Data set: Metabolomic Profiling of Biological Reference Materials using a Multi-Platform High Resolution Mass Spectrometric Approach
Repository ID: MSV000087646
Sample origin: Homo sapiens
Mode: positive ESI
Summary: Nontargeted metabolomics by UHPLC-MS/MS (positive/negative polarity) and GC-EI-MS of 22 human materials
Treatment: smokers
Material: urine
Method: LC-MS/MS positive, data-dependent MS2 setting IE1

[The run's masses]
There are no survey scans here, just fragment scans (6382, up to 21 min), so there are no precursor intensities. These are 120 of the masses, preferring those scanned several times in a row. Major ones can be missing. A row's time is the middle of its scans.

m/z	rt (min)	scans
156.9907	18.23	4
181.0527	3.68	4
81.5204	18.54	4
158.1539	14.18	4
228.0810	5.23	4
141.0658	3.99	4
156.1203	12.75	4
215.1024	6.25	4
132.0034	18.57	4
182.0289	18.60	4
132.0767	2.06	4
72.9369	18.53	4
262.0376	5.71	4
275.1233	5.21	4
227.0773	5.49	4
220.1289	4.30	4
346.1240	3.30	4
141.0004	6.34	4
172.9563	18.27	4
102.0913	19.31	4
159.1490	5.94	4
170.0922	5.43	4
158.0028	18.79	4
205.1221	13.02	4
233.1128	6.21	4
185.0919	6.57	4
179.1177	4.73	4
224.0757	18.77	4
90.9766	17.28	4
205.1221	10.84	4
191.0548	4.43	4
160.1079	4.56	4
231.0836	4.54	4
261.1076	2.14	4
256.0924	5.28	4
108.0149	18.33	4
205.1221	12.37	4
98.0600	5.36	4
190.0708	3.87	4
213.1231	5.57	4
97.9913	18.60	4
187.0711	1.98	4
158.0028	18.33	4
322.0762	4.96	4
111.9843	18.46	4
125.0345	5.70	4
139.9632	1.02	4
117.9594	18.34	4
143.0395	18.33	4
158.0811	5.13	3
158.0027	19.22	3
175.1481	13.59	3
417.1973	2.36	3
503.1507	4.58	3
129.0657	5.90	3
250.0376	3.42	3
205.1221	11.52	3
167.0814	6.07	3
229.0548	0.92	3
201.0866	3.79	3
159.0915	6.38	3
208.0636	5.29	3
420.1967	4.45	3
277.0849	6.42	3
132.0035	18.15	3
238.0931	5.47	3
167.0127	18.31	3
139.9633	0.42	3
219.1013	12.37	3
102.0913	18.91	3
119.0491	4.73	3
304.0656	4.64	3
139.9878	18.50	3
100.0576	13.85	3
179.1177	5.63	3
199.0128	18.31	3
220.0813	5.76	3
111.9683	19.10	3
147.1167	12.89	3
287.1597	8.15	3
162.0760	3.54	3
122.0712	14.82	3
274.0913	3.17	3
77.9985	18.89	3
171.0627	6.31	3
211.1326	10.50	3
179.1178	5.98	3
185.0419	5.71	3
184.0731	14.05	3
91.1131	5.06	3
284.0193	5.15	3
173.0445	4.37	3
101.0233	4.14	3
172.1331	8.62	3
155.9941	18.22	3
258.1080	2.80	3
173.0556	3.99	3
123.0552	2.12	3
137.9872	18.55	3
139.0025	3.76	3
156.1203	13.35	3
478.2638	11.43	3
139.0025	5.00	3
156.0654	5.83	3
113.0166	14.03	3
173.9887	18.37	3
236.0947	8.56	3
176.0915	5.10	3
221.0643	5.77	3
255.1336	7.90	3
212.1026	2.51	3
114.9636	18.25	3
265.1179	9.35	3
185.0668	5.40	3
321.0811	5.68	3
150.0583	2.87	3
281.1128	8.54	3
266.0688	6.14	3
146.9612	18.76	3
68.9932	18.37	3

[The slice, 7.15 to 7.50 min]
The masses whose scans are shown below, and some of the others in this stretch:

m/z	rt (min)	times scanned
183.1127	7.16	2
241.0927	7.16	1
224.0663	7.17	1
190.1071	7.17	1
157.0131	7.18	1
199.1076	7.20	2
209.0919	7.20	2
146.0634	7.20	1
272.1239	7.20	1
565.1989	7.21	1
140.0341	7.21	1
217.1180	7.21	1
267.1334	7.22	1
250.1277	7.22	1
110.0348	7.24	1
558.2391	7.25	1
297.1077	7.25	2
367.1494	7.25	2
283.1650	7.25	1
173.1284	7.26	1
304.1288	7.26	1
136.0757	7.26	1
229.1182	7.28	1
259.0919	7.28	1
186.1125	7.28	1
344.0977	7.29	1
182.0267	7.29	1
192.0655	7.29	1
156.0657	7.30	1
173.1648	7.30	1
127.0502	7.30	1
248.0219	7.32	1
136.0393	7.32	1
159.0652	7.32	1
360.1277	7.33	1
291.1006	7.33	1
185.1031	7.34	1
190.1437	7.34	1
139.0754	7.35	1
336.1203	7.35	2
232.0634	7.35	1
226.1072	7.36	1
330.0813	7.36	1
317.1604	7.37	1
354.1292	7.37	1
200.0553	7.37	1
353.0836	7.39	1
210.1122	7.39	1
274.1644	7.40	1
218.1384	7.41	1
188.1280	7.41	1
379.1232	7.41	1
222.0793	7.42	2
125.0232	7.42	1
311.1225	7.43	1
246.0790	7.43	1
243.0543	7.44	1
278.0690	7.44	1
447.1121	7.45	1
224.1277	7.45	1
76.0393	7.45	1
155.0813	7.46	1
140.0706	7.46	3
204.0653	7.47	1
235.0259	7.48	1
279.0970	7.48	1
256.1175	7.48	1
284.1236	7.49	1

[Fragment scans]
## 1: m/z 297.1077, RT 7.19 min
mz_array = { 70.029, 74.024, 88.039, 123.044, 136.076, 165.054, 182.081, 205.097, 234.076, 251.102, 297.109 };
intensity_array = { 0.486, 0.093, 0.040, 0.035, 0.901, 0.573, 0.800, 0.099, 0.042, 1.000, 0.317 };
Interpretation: Composition C13H17N2O6+; not identified further.
Peak formulas, by exact mass: m/z 70.029 C3H4NO+ | m/z 74.024 C2H4NO2+ | m/z 88.039 C3H6NO2+ | m/z 136.076 C8H10NO+ loss of C5H7NO5 | m/z 165.054 C9H9O3+ loss of C4H8N2O3 | m/z 182.081 C9H12NO3+ loss of C4H5NO3 | m/z 205.097 C11H13N2O2+ loss of C2H4O4 | m/z 234.076 C12H12NO4+ loss of CH5NO2 | m/z 251.102 C12H15N2O4+ loss of CH2O2 | m/z 297.109 C13H17N2O6+ (precursor)

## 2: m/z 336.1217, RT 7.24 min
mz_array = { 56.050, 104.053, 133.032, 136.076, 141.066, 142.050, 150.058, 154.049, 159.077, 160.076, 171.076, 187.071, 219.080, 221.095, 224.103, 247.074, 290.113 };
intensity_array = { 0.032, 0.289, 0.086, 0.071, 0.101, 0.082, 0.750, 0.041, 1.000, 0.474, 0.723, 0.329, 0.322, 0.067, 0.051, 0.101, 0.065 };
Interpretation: C12H22N3O6S+; most likely C12H21N3O6S as [M+H]+. No structure assigned.
Peak formulas, by exact mass: m/z 104.053 C4H10NS+ | m/z 133.032 C5H9O2S+ | m/z 136.076 C8H10NO+ | m/z 141.066 C6H9N2O2+ loss of C6H13NO4S | m/z 142.050 C6H8NO3+ loss of C6H14N2O3S | m/z 150.058 C5H12NO2S+ loss of C7H10N2O4 | m/z 154.049 C7H8NO3+ loss of C5H14N2O3S | m/z 159.077 C6H11N2O3+ loss of C6H11NO3S | m/z 160.076 C10H10NO+ | m/z 171.076 C7H11N2O3+ loss of C5H11NO3S | m/z 187.071 C7H11N2O4+ loss of C5H11NO2S | m/z 219.080 C8H15N2O3S+ loss of C4H7NO3 | m/z 221.095 C8H17N2O3S+ loss of C4H5NO3 | m/z 224.103 C10H14N3O3+ | m/z 247.074 C9H15N2O4S+ loss of C3H7NO2
Possible structures for C12H21N3O6S [M+H]+ (probability): Asp-Ala-Met, CSCCC(NC(=O)C(C)NC(=O)C(N)CC(=O)O)C(=O)O, p=0.07 | Ala-Asp-Met, CSCCC(NC(=O)C(CC(=O)O)NC(=O)C(C)N)C(=O)O, p=0.04 | something else, p=0.89

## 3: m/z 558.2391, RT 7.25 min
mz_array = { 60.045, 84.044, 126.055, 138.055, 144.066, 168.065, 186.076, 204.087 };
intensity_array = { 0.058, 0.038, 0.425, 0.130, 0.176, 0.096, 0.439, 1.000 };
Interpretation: Composition C22H40NO15+; not identified further.
Peak formulas, by exact mass: m/z 60.045 C2H6NO+ | m/z 126.055 C6H8NO2+ | m/z 138.055 C7H8NO2+ | m/z 144.066 C6H10NO3+ | m/z 168.065 C8H10NO3+ | m/z 186.076 C8H12NO4+ | m/z 204.087 C8H14NO5+

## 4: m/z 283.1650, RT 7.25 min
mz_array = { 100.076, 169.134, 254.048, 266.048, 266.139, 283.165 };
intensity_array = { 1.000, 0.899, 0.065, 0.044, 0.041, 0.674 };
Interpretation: Composition C14H23N2O4+; not identified further.
Peak formulas, by exact mass: m/z 100.076 C5H10NO+ loss of C9H13NO3 | m/z 169.134 C9H17N2O+ loss of C5H6O3 | m/z 266.139 C14H20NO4+ loss of NH3 | m/z 283.165 C14H23N2O4+ (precursor)

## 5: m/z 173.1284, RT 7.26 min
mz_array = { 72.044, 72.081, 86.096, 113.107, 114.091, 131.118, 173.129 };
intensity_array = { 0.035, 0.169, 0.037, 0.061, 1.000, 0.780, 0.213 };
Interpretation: Level 2: N-(4-acetamidobutyl)acetamide | C8H16N2O2 | [M+H]+ | CC(=O)NCCCCNC(C)=O A positional isomer or stereoisomer could give the same spectrum.
Peak formulas, by exact mass: m/z 72.044 C3H6NO+ loss of C5H11NO | m/z 72.081 C4H10N+ loss of C4H7NO2 | m/z 113.107 C6H13N2+ loss of C2H4O2 | m/z 114.091 C6H12NO+ (piece *CCCCNC(C)=O) | m/z 131.118 C6H15N2O+ loss of C2H2O | m/z 173.129 C8H17N2O2+ (precursor)

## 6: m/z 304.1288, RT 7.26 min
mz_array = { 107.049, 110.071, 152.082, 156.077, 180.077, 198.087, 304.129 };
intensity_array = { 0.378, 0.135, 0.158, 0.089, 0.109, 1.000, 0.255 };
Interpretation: Level 3: related to the [M+H]+ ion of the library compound, O=C(CCNCc1ccccc1O)NC(Cc1cnc[nH]1)C(=O)O, with -CH3N (-29.0265 Da). So [M+H]+ of C15H17N3O4. The link is tentative.
Peak formulas, by exact mass: m/z 107.049 C7H7O+ loss of C8H11N3O3 | m/z 110.071 C5H8N3+ loss of C10H10O4 | m/z 152.082 C7H10N3O+ loss of C8H8O3 | m/z 156.077 C6H10N3O2+ loss of C9H8O2 | m/z 180.077 C8H10N3O2+ loss of C7H8O2 | m/z 198.087 C8H12N3O3+ loss of C7H6O | m/z 304.129 C15H18N3O4+ (precursor)

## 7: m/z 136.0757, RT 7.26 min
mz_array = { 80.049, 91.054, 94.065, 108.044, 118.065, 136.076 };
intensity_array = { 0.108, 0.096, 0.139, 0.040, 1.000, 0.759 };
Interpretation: Composition C8H10NO+; not identified further. May be an in-source fragment.
Peak formulas, by exact mass: m/z 80.049 C5H6N+ loss of C3H4O | m/z 91.054 C7H7+ loss of CH3NO | m/z 94.065 C6H8N+ loss of C2H2O | m/z 108.044 C6H6NO+ loss of C2H4 | m/z 118.065 C8H8N+ loss of H2O | m/z 136.076 C8H10NO+ (precursor)

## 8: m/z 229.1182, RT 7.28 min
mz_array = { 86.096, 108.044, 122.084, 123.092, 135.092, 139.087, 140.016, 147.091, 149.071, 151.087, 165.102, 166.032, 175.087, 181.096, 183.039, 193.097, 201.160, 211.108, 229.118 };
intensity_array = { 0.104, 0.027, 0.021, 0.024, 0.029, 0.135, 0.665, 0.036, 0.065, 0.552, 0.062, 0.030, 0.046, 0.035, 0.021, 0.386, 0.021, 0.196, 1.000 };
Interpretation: C10H17N2O4+; most likely C10H16N2O4 as [M+H]+. No structure assigned.
Peak formulas, by exact mass: m/z 86.096 C5H12N+ loss of C5H5NO4 | m/z 108.044 C6H6NO+ loss of C4H11NO3 | m/z 135.092 C8H11N2+ loss of C2H6O4 | m/z 139.087 C7H11N2O+ loss of C3H6O3 | m/z 147.091 C9H11N2+ | m/z 149.071 C8H9N2O+ | m/z 151.087 C8H11N2O+ loss of C2H6O3 | m/z 165.102 C9H13N2O+ loss of CH2O2 + H2O | m/z 175.087 C10H11N2O+ loss of 3 H2O | m/z 181.096 C9H13N2O2+ loss of CH4O2 | m/z 193.097 C10H13N2O2+ loss of 2 H2O | m/z 211.108 C10H15N2O3+ loss of H2O | m/z 229.118 C10H17N2O4+ (precursor)
Possible structures for C10H16N2O4 [M+H]+ (probability): 1-(5,6-dimethylpyrazin-2-yl)butane-1,2,3,4-tetrol, Cc1ncc(C(O)C(O)C(O)CO)nc1C, p=0.21 | 1-(5-ethylpyrazin-2-yl)butane-1,2,3,4-tetrol, CCc1cnc(C(O)C(O)C(O)CO)cn1, p=0.13 | CC(=O)c1ncc(C(C)C(O)C(O)CO)[nH]1, p=0.03 | something else, p=0.63

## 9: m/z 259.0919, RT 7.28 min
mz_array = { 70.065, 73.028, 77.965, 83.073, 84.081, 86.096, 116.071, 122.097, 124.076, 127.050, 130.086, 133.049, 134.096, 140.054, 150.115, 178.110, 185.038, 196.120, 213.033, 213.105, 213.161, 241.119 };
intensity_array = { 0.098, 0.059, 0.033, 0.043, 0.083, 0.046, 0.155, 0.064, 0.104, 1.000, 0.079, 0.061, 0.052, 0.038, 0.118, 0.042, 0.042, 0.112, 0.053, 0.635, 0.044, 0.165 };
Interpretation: C10H15N2O6+; most likely C10H14N2O6 as [M+H]+. No structure assigned.
Peak formulas, by exact mass: m/z 70.065 C4H8N+ loss of C6H7NO6 | m/z 73.028 C3H5O2+ loss of C7H10N2O4 | m/z 84.081 C5H10N+ loss of C5H5NO6 | m/z 86.096 C5H12N+ loss of C5H3NO6 | m/z 116.071 C5H10NO2+ loss of C5H5NO4 | m/z 122.097 C8H12N+ loss of C2H3NO6 | m/z 124.076 C7H10NO+ loss of C3H5NO5 | m/z 127.050 C5H7N2O2+ loss of C5H8O4 | m/z 130.086 C6H12NO2+ loss of C4H3NO4 | m/z 133.049 C5H9O4+ loss of C5H6N2O2 | m/z 134.096 C9H12N+ loss of CH3NO6
Possible structures for C10H14N2O6 [M+H]+ (probability): 5-Methyluridine, Cc1cn(C2OC(CO)C(O)C2O)c(=O)[nH]c1=O, p=0.10 | 3-Methyluridine, Cn1c(=O)ccn(C2OC(CO)C(O)C2O)c1=O, p=0.05 | something else, p=0.85

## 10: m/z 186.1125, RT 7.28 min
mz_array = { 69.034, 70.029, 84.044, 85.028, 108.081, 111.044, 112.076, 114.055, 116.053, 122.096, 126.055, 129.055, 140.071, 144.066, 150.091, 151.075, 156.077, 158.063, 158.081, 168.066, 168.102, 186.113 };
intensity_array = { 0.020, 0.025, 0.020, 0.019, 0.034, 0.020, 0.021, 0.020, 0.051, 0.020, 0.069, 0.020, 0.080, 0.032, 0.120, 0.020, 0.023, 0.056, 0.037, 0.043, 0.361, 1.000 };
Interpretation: C9H16NO3+; most likely C9H15NO3 as [M+H]+. No structure assigned.
Peak formulas, by exact mass: m/z 69.034 C4H5O+ loss of C5H11NO2 | m/z 70.029 C3H4NO+ loss of C6H12O2 | m/z 84.044 C4H6NO+ loss of C5H10O2 | m/z 85.028 C4H5O2+ loss of C5H11NO | m/z 108.081 C7H10N+ loss of C2H6O3 | m/z 111.044 C6H7O2+ loss of C3H9NO | m/z 112.076 C6H10NO+ loss of C3H6O2 | m/z 114.055 C5H8NO2+ loss of C4H8O | m/z 122.096 C8H12N+ loss of CH2O2 + H2O | m/z 126.055 C6H8NO2+ loss of C3H8O | m/z 129.055 C6H9O3+ loss of C3H7N | m/z 140.071 C7H10NO2+ loss of C2H6O | m/z 144.066 C6H10NO3+ loss of C3H6 | m/z 150.091 C9H12NO+ loss of 2 H2O | m/z 151.075 C9H11O2+ loss of H2O + NH3 | m/z 158.081 C7H12NO3+ loss of C2H4 | m/z 168.102 C9H14NO2+ loss of H2O | m/z 186.113 C9H16NO3+ (precursor)
Possible structures for C9H15NO3 [M+H]+ (probability): Ecgonine, CN1C2CCC1C(C(=O)O)C(O)C2, p=0.27 | 8-keto-7-aminoperlagonic acid, CC(=O)C(=N)CCCCCC(=O)O, p=0.04 | something else, p=0.69

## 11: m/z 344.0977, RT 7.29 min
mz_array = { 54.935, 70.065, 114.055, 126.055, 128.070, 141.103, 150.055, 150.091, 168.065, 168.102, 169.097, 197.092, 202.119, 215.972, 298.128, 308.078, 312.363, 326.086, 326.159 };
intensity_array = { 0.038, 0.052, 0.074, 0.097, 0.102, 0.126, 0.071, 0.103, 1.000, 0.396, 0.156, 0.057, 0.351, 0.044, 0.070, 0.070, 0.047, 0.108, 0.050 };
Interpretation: Tentative composition C14H18NO9+.
Peak formulas, by exact mass: m/z 70.065 C4H8N+ | m/z 114.055 C5H8NO2+ | m/z 126.055 C6H8NO2+ | m/z 128.070 C6H10NO2+ | m/z 150.055 C8H8NO2+ loss of C6H10O7 | m/z 150.091 C9H12NO+ loss of C5H6O8 | m/z 168.065 C8H10NO3+ loss of C6H8O6 | m/z 168.102 C9H14NO2+ loss of C5H4O7 | m/z 326.086 C14H16NO8+ loss of H2O

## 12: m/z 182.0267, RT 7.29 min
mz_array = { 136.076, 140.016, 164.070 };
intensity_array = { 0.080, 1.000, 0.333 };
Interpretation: Tentative composition C8H8NO2S+.
Peak formulas, by exact mass: m/z 140.016 C6H6NOS+ loss of C2H2O

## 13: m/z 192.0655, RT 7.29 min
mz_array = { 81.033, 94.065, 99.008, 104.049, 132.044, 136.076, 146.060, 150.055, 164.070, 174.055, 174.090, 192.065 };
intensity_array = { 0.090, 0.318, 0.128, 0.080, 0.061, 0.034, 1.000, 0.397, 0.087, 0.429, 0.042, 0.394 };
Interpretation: Composition C10H10NO3+; not identified further.
Peak formulas, by exact mass: m/z 81.033 C5H5O+ loss of C5H5NO2 | m/z 94.065 C6H8N+ loss of C4H2O3 | m/z 99.008 C4H3O3+ loss of C6H7N | m/z 104.049 C7H6N+ loss of C3H4O3 | m/z 132.044 C8H6NO+ loss of C2H4O2 | m/z 146.060 C9H8NO+ loss of CH2O2 | m/z 150.055 C8H8NO2+ loss of C2H2O | m/z 164.070 C9H10NO2+ loss of CO | m/z 174.055 C10H8NO2+ loss of H2O | m/z 192.065 C10H10NO3+ (precursor)

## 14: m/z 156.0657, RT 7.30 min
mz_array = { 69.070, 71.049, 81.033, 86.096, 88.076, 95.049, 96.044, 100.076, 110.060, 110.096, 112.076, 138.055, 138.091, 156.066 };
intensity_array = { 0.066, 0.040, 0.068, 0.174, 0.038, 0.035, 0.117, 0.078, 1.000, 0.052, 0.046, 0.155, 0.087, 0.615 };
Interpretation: C7H10NO3+; most likely C7H9NO3 as [M+H]+. No structure assigned.
Peak formulas, by exact mass: m/z 69.070 C5H9+ loss of C2HNO3 | m/z 71.049 C4H7O+ loss of C3H3NO2 | m/z 81.033 C5H5O+ loss of C2H5NO2 | m/z 96.044 C5H6NO+ loss of C2H4O2 | m/z 100.076 C5H10NO+ loss of C2O2 | m/z 110.060 C6H8NO+ loss of CH2O2 | m/z 112.076 C6H10NO+ loss of CO2 | m/z 138.055 C7H8NO2+ loss of H2O | m/z 156.066 C7H10NO3+ (precursor)

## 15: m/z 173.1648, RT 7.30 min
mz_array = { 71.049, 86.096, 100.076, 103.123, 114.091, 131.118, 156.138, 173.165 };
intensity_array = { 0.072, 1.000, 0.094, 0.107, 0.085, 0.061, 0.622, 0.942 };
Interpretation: C9H21N2O+; most likely C9H20N2O as [M+H]+. No structure assigned. Class: Carboximidic acids and derivatives.
Peak formulas, by exact mass: m/z 71.049 C4H7O+ loss of C5H14N2 | m/z 86.096 C5H12N+ loss of C4H9NO | m/z 100.076 C5H10NO+ loss of C4H11N | m/z 103.123 C5H15N2+ loss of C4H6O | m/z 114.091 C6H12NO+ loss of C3H9N | m/z 131.118 C6H15N2O+ loss of C3H6 | m/z 156.138 C9H18NO+ loss of NH3 | m/z 173.165 C9H21N2O+ (precursor)
Possible structures for C9H20N2O [M+H]+ (probability): N-(5-aminopentyl)butanamide, CCCC(=O)NCCCCCN (in silico), p=0.11 | N-(5-aminopentyl)-2-methylpropanamide, CC(C)C(=O)NCCCCCN, p=0.05 | something else, p=0.84

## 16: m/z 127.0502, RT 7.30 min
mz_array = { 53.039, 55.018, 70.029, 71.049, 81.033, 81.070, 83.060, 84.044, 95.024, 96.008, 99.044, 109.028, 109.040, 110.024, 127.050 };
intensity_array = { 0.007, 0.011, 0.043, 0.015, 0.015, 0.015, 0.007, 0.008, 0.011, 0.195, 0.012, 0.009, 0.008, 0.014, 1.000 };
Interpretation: Composition C5H7N2O2+; not identified further.
Peak formulas, by exact mass: m/z 55.018 C3H3O+ loss of C2H4N2O | m/z 70.029 C3H4NO+ loss of C2H3NO | m/z 71.049 C4H7O+ loss of CN2O | m/z 95.024 C4H3N2O+ loss of CH4O | m/z 96.008 C4H2NO2+ loss of CH5N | m/z 109.040 C5H5N2O+ loss of H2O | m/z 110.024 C5H4NO2+ loss of NH3 | m/z 127.050 C5H7N2O2+ (precursor)

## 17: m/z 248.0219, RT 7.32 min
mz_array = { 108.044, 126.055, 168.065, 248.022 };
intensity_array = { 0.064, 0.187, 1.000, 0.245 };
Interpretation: C8H10NO6S+; most likely C8H9NO6S as [M+H]+. No structure assigned.
Peak formulas, by exact mass: m/z 108.044 C6H6NO+ loss of C2H4O5S | m/z 126.055 C6H8NO2+ loss of C2H2O4S | m/z 168.065 C8H10NO3+ loss of SO3 | m/z 248.022 C8H10NO6S+ (precursor)

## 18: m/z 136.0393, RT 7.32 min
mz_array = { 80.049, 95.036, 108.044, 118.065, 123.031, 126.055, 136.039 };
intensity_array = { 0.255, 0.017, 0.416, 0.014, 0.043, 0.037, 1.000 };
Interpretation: Composition C7H6NO2+; not identified further.
Peak formulas, by exact mass: m/z 80.049 C5H6N+ loss of C2O2 | m/z 108.044 C6H6NO+ loss of CO | m/z 123.031 C6H5NO2+• | m/z 136.039 C7H6NO2+ (precursor)

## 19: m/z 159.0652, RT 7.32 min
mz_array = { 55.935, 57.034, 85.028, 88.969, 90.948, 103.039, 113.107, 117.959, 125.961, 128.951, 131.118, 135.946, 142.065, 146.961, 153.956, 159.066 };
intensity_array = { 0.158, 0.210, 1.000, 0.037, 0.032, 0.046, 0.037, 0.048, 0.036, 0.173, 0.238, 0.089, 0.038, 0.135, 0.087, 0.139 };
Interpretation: C7H11O4+; most likely C7H10O4 as [M+H]+. No structure assigned.
Peak formulas, by exact mass: m/z 57.034 C3H5O+ loss of C4H6O3 | m/z 85.028 C4H5O2+ loss of C3H6O2 | m/z 103.039 C4H7O3+ loss of C3H4O | m/z 159.066 C7H11O4+ (precursor)
Possible structures for C7H10O4 [M+H]+ (probability): ethyl 5-oxooxolane-2-carboxylate, CCOC(=O)C1CCC(=O)O1, p=0.06 | ethyl 2,4-dioxopentanoate, CCOC(=O)C(=O)CC(C)=O, p=0.06 | something else, p=0.88

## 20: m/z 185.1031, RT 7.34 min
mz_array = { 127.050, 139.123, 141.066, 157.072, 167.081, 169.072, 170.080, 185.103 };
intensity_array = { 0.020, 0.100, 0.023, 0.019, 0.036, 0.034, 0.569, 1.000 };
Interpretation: Composition C7H13N4O2+; not identified further. May be an in-source fragment.
Peak formulas, by exact mass: m/z 141.066 C6H9N2O2+ loss of CH4N2 | m/z 169.072 C6H9N4O2+ loss of CH4 | m/z 170.080 C6H10N4O2+• | m/z 185.103 C7H13N4O2+ (precursor)

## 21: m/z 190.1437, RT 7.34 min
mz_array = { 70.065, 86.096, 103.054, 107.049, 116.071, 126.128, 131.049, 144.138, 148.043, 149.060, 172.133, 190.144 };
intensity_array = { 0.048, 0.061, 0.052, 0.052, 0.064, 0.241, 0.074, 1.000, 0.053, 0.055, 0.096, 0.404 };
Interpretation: C9H20NO3+; most likely C9H19NO3 as [M+H]+. No structure assigned.
Peak formulas, by exact mass: m/z 70.065 C4H8N+ loss of C5H12O3 | m/z 86.096 C5H12N+ loss of C4H8O3 | m/z 103.054 C8H7+ | m/z 116.071 C5H10NO2+ loss of C4H10O | m/z 126.128 C8H16N+ loss of CH2O2 + H2O | m/z 144.138 C8H18NO+ loss of CH2O2 | m/z 172.133 C9H18NO2+ loss of H2O | m/z 190.144 C9H20NO3+ (precursor)
Possible structures for C9H19NO3 [M+H]+ (probability): 2-(2-hydroxypropylamino)-3-methylpentanoic acid, CCC(C)C(NCC(C)O)C(=O)O, p=0.19 | 2-(2-hydroxypropylamino)hexanoic acid, CCCCC(NCC(C)O)C(=O)O, p=0.13 | 2-(2-hydroxypropylamino)-4-methylpentanoic acid, CC(C)CC(NCC(C)O)C(=O)O, p=0.04 | something else, p=0.64

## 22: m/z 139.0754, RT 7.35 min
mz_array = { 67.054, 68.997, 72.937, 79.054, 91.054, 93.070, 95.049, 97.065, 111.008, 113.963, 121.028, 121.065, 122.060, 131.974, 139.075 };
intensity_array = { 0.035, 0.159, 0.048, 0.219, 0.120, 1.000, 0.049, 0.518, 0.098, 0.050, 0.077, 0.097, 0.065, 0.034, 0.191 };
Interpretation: C8H11O2+; most likely C8H10O2 as [M+H]+. No structure assigned.
Peak formulas, by exact mass: m/z 68.997 C3HO2+ loss of C5H10 | m/z 79.054 C6H7+ loss of C2H4O2 | m/z 91.054 C7H7+ loss of CH4O2 | m/z 93.070 C7H9+ loss of CH2O2 | m/z 95.049 C6H7O+ loss of C2H4O | m/z 97.065 C6H9O+ loss of C2H2O | m/z 121.065 C8H9O+ loss of H2O | m/z 139.075 C8H11O2+ (precursor)

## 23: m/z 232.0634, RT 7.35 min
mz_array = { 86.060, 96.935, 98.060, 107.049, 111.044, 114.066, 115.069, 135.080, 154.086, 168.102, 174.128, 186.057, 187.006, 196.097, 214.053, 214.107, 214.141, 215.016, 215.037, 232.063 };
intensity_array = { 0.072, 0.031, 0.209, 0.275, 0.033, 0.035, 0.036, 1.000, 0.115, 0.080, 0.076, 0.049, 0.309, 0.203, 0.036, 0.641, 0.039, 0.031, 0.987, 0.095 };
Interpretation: C9H14NO4S+; most likely C9H13NO4S as [M+H]+. No structure assigned.
Peak formulas, by exact mass: m/z 86.060 C4H8NO+ loss of C5H6O3S | m/z 98.060 C5H8NO+ loss of C4H6O3S | m/z 107.049 C7H7O+ loss of C2H7NO3S | m/z 135.080 C9H11O+ loss of H3NO3S | m/z 154.086 C8H12NO2+ loss of CH2O2S | m/z 168.102 C9H14NO2+ loss of O2S | m/z 187.006 C7H7O4S+ loss of C2H7N | m/z 215.037 C9H11O4S+ loss of NH3 | m/z 232.063 C9H14NO4S+ (precursor)

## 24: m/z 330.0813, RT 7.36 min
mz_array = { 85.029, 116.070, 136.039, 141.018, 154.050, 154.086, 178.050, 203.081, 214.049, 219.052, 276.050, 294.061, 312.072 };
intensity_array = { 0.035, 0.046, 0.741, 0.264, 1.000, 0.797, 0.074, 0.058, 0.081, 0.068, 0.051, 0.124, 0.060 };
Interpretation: Composition C13H16NO9+; not identified further. Class: Organooxygen compounds.
Peak formulas, by exact mass: m/z 116.070 C5H10NO2+ | m/z 136.039 C7H6NO2+ loss of C6H10O7 | m/z 141.018 C6H5O4+ loss of C7H11NO5 | m/z 154.050 C7H8NO3+ loss of C6H8O6 | m/z 154.086 C8H12NO2+ loss of C5H4O7 | m/z 178.050 C9H8NO3+ loss of C4H8O6 | m/z 214.049 C12H8NO3+ | m/z 276.050 C13H10NO6+ loss of 3 H2O | m/z 294.061 C13H12NO7+ loss of 2 H2O | m/z 312.072 C13H14NO8+ loss of H2O

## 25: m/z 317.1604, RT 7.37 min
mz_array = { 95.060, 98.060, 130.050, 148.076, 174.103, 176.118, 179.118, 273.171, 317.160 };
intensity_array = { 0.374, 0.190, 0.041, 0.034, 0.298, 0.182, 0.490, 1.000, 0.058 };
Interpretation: Formula candidates: C16H21N4O3+ 0.72. The first would be C16H20N4O3 as [M+H]+. Assuming C16H21N4O3+: fragment formulas: 273.171 C15H21N4O+, 179.118 C10H15N2O+, 176.118 C10H14N3+, 174.103 C10H12N3+, 130.050 C5H8NO3+, 98.060 C5H8NO+, 95.060 C5H7N2+. Mass differences fit CO2 to 273.171.

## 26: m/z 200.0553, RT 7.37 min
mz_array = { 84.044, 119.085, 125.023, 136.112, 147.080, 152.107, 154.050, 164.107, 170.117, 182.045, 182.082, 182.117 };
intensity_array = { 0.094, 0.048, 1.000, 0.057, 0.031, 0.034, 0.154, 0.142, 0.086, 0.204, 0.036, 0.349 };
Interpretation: C8H10NO5+; most likely C8H9NO5 as [M+H]+. No structure assigned.
Peak formulas, by exact mass: m/z 84.044 C4H6NO+ loss of C4H4O4 | m/z 125.023 C6H5O3+ loss of C2H5NO2 | m/z 154.050 C7H8NO3+ loss of CH2O2 | m/z 182.045 C8H8NO4+ loss of H2O
Possible structures for C8H9NO5 [M+H]+ (probability): 5-(Hydroxymethyl-2-furoyl)glycine, O=C(O)CNC(=O)c1ccc(CO)o1, p=0.32 | something else, p=0.68

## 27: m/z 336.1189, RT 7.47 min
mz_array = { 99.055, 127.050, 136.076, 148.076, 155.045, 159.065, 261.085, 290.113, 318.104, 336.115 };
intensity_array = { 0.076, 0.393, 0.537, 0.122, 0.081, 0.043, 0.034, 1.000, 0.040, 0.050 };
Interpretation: C15H18N3O6+; most likely C15H17N3O6 as [M+H]+. No structure assigned. Class: Carboxylic acids and derivatives.
Peak formulas, by exact mass: m/z 99.055 C4H7N2O+ | m/z 127.050 C5H7N2O2+ | m/z 136.076 C8H10NO+ | m/z 148.076 C9H10NO+ loss of C6H8N2O5 | m/z 155.045 C6H7N2O3+ loss of C9H11NO3 | m/z 159.065 C7H11O4+ loss of C8H7N3O2 | m/z 290.113 C14H16N3O4+ loss of CH2O2
Possible structures for C15H17N3O6 [M+H]+ (probability): NC1CC(=O)N(CC(=O)NC(Cc2ccc(O)cc2)C(=O)O)C1=O (in silico), p=0.07 | CN1CC(=O)N(CC(=O)NC(Cc2ccc(O)cc2)C(=O)O)C1=O (in silico), p=0.06 | something else, p=0.87

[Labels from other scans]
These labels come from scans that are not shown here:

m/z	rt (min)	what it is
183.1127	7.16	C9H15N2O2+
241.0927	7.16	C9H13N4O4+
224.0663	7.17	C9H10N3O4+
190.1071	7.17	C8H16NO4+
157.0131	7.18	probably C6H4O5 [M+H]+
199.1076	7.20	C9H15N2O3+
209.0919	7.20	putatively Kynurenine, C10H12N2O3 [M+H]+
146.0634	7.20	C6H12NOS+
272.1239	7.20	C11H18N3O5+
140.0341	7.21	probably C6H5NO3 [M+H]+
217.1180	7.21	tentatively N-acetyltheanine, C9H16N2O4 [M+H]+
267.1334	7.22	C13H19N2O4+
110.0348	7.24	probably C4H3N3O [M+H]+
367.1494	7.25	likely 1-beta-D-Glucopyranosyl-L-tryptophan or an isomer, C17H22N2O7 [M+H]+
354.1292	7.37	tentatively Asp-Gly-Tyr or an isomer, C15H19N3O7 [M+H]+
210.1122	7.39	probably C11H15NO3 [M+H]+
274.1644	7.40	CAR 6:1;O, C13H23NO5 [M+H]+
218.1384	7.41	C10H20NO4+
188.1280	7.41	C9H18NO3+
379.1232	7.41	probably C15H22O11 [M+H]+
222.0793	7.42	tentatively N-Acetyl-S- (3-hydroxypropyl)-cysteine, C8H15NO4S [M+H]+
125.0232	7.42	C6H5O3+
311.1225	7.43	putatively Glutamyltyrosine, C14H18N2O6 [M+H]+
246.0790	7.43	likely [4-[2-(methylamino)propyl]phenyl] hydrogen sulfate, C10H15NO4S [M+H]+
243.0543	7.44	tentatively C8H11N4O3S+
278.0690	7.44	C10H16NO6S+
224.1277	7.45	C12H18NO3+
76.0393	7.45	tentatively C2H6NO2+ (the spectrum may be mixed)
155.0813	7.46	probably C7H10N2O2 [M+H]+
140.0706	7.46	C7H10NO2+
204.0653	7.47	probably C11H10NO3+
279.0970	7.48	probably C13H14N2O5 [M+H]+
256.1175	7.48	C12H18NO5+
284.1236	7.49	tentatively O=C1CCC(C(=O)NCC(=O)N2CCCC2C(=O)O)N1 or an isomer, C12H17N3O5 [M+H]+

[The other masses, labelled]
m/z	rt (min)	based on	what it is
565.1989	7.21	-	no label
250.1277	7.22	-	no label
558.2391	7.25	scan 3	C22H40NO15+
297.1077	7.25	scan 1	C13H17N2O6+
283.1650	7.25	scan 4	C14H23N2O4+
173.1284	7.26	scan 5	putatively N-(4-acetamidobutyl)acetamide, C8H16N2O2 [M+H]+
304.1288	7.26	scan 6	probably C15H17N3O4 [M+H]+
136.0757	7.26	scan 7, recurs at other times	C8H10NO+ (perhaps background, or a peak's tail)
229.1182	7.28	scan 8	probably C10H16N2O4 [M+H]+
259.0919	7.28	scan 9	probably C10H14N2O6 [M+H]+
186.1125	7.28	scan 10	probably C9H15NO3 [M+H]+
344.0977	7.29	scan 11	tentatively C14H18NO9+
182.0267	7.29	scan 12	tentatively C8H8NO2S+
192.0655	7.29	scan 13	C10H10NO3+
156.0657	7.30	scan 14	probably C7H9NO3 [M+H]+
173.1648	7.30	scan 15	probably C9H20N2O [M+H]+
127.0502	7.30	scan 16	C5H7N2O2+
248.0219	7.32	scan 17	probably C8H9NO6S [M+H]+
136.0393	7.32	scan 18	C7H6NO2+
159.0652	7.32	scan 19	probably C7H10O4 [M+H]+
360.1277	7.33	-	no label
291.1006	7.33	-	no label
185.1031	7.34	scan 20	C7H13N4O2+
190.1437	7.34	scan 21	probably C9H19NO3 [M+H]+
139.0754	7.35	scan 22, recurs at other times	probably C8H10O2 [M+H]+ (perhaps background, or a peak's tail)
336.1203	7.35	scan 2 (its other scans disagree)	probably C12H21N3O6S [M+H]+
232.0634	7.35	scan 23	probably C9H13NO4S [M+H]+
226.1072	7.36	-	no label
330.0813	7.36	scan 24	C13H16NO9+
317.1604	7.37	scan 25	no label
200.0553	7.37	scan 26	probably C8H9NO5 [M+H]+
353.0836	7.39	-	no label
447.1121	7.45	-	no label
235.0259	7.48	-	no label